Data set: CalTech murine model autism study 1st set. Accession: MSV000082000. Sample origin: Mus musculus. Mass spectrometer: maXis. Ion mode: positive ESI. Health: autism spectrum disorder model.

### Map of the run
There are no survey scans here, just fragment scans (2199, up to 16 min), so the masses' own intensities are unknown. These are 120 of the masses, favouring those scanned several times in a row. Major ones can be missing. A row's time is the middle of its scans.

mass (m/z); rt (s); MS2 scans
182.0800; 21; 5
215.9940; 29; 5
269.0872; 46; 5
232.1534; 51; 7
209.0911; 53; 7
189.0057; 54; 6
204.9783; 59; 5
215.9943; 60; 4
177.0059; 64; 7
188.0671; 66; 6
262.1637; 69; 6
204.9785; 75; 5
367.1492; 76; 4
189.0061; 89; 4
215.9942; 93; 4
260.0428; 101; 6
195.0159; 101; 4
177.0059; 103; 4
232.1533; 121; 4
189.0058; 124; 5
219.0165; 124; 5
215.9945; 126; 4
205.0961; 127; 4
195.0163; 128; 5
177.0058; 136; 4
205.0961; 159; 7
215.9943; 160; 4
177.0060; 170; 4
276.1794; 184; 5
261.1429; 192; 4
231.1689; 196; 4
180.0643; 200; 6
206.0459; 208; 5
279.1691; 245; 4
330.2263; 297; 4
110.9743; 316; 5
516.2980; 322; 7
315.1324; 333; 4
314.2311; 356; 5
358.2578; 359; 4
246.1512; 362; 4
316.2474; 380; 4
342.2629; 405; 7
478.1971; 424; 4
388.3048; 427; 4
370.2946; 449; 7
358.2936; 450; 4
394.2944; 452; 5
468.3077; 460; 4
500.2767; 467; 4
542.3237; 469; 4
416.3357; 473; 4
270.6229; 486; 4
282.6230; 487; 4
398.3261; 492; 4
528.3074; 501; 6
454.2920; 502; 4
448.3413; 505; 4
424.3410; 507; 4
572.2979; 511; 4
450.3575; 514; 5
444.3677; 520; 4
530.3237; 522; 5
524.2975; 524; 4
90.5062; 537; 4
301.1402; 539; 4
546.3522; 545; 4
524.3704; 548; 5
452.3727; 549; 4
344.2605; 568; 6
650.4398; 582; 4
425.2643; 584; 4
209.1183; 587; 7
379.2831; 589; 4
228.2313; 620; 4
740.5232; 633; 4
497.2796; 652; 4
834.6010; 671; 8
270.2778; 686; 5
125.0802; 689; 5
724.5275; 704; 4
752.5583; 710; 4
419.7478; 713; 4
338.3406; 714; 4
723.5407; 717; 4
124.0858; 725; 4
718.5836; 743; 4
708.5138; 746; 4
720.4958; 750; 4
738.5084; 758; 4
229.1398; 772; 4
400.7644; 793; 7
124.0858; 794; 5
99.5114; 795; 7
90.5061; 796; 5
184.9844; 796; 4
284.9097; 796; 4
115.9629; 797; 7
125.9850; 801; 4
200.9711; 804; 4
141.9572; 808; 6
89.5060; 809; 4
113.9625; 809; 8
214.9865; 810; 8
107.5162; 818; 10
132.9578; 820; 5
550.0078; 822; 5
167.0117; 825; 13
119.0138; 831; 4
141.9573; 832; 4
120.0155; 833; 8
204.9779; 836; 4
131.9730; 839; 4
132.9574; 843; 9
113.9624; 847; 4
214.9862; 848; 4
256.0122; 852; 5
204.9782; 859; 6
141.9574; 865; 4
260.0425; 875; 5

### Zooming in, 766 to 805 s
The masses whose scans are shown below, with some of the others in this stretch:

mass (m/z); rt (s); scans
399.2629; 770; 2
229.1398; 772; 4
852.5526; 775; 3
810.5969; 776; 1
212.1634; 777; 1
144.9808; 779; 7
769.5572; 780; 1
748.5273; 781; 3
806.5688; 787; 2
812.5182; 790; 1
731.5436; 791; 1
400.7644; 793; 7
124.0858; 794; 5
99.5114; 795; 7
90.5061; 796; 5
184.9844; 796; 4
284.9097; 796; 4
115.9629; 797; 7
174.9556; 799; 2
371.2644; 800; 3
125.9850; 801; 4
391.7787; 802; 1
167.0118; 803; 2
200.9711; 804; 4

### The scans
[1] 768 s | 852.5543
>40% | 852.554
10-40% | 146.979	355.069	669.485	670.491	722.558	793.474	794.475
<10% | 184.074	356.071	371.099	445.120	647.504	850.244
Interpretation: A weak lead: PC 42:10;O, C50H80NO9P, [M+H-H2O]+. A better scan would help confirm this.
Assigned peaks:
  647.504 C46H65NO+•
  670.491 C41H69NO4P+
  722.558 C46H77NO3P+
  793.474 C47H70O8P+
  852.554 precursor

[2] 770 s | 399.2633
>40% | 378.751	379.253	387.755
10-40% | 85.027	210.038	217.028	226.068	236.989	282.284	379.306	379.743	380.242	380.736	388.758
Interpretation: No formula scored well. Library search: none.

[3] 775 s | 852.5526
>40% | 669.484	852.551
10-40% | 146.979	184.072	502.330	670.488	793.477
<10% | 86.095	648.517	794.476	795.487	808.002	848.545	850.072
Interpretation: Likely the lipid PC 42:11 (C50H78NO8P, [M+H]+).
Assigned peaks:
  86.095 C5H12N+
  184.072 C5H15NO4P+
  502.330 C33H44NO3+
  793.477 C47H70O8P+
  852.551 precursor

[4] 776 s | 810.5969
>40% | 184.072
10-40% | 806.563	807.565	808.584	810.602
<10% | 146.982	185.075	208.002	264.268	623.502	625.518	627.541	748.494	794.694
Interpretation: Likely formula C46H84NO8P ([M+H]+, ion C46H85NO8P+).
Assigned peaks:
  184.072 C5H15NO4P+
  264.268 C18H34N+
  810.602 precursor

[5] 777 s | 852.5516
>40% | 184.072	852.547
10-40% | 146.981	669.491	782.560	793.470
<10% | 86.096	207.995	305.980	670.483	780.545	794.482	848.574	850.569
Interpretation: Likely the lipid PC 42:10;O (C50H80NO9P, [M+H-H2O]+).
Assigned peaks:
  86.096 C5H12N+
  184.072 C5H15NO4P+
  782.560 C48H79O6P+•
  794.482 C47H71O8P+•
  852.547 precursor

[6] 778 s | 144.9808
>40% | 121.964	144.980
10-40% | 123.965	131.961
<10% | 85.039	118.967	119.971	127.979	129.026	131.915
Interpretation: Reads as inorganic or metal-containing ion.

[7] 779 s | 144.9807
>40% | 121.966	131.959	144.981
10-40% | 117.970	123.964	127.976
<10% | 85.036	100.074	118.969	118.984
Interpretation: Reads as inorganic or metal-containing ion.

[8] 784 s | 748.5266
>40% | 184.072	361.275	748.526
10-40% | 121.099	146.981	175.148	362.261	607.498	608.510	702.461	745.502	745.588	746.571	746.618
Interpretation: A weak lead: PE O-38:7, C43H74NO7P, [M+H]+.
Assigned peaks:
  184.072 C5H15NO4P+
  361.275 C26H35N+•
  702.461 C41H67O7P+•
  748.526 precursor

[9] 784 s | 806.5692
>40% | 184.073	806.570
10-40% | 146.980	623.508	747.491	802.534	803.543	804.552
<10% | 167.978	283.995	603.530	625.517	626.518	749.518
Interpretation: Likely formula C46H80NO8P ([M+H]+, ion C46H81NO8P+). Likely class: Glycerophospholipids.
Assigned peaks:
  184.073 C5H15NO4P+
  283.995 C10H7NO7P+
  603.530 C39H71O4+
  625.517 C41H69O4+
  747.491 C43H72O8P+
  806.570 precursor

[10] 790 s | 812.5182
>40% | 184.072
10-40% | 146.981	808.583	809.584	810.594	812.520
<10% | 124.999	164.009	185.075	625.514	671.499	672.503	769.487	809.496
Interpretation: Composition C47H75NO8P+; not identified further.

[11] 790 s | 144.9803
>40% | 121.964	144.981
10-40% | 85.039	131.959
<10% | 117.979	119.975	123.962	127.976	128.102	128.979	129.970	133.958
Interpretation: Reads as inorganic or metal-containing ion.

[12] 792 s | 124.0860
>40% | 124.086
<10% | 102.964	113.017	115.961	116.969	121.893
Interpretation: Tentative composition C6H10N3+. A better scan would help confirm this.

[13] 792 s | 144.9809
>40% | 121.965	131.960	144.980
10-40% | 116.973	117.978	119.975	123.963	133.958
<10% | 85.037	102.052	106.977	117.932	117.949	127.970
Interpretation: Reads as inorganic or metal-containing ion.

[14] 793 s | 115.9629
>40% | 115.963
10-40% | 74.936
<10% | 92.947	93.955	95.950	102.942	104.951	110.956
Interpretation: Reads as inorganic or metal-containing ion. A better scan would help confirm this.

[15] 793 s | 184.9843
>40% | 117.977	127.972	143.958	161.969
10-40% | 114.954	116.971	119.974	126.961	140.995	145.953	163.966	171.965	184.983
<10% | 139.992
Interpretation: Reads as inorganic or metal-containing ion.

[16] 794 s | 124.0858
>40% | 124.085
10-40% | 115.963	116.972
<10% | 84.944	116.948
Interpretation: Reads as inorganic or metal-containing ion.

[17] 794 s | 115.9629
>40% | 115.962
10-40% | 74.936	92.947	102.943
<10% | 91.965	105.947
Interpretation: Reads as inorganic or metal-containing ion. A better scan would help confirm this.

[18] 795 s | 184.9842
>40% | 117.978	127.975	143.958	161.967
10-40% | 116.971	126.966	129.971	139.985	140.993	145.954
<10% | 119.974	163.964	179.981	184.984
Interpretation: Reads as inorganic or metal-containing ion.

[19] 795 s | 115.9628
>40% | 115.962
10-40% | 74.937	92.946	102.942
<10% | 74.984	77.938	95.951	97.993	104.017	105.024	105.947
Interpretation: Reads as inorganic or metal-containing ion. A better scan would help confirm this.

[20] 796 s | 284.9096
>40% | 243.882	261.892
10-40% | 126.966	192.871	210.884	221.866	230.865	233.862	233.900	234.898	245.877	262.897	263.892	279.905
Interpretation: Reads as inorganic or metal-containing ion.

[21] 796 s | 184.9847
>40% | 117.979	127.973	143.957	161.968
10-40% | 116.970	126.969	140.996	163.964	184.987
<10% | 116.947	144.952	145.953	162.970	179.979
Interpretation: Reads as inorganic or metal-containing ion.

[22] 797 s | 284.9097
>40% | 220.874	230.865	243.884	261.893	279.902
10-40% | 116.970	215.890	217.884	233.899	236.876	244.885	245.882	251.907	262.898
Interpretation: Reads as inorganic or metal-containing ion.

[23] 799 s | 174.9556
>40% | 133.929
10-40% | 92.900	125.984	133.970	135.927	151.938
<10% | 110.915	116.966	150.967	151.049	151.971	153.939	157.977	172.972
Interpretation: Reads as inorganic or metal-containing ion.

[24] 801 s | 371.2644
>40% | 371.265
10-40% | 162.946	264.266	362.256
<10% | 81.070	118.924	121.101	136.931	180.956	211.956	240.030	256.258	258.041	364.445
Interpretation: No formula scored well. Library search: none.

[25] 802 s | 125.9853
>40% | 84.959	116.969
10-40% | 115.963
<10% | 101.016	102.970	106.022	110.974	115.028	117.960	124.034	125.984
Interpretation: Reads as inorganic or metal-containing ion.

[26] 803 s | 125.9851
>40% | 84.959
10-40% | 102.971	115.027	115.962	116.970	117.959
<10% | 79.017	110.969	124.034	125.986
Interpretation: Reads as inorganic or metal-containing ion.

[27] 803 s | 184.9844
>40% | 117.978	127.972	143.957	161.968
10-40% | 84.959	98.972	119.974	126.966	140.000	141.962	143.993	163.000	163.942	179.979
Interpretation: Reads as inorganic or metal-containing ion.

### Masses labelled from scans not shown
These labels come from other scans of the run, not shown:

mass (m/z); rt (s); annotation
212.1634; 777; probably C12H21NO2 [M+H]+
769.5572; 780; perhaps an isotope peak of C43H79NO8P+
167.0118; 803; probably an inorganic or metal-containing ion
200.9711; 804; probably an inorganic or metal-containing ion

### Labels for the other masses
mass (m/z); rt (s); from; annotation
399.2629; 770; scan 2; not assigned
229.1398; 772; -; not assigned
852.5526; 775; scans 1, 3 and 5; likely PC 42:11, C50H78NO8P [M+H]+
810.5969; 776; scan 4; probably C46H84NO8P [M+H]+
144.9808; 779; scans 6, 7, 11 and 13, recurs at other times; probably an inorganic or metal-containing ion (perhaps background, or a peak's tail)
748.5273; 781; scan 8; tentatively PE O-38:7, C43H74NO7P [M+H]+
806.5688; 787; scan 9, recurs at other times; probably C46H80NO8P [M+H]+ (perhaps background, or a peak's tail)
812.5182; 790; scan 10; probably C47H75NO8P+
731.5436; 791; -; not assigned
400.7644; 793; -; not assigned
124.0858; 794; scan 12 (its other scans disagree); tentatively C6H10N3+
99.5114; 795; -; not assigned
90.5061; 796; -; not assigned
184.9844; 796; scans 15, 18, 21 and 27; probably an inorganic or metal-containing ion
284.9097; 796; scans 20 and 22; probably an inorganic or metal-containing ion
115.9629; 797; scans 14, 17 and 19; probably an inorganic or metal-containing ion
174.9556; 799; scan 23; probably an inorganic or metal-containing ion
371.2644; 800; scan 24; not assigned
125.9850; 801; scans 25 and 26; probably an inorganic or metal-containing ion
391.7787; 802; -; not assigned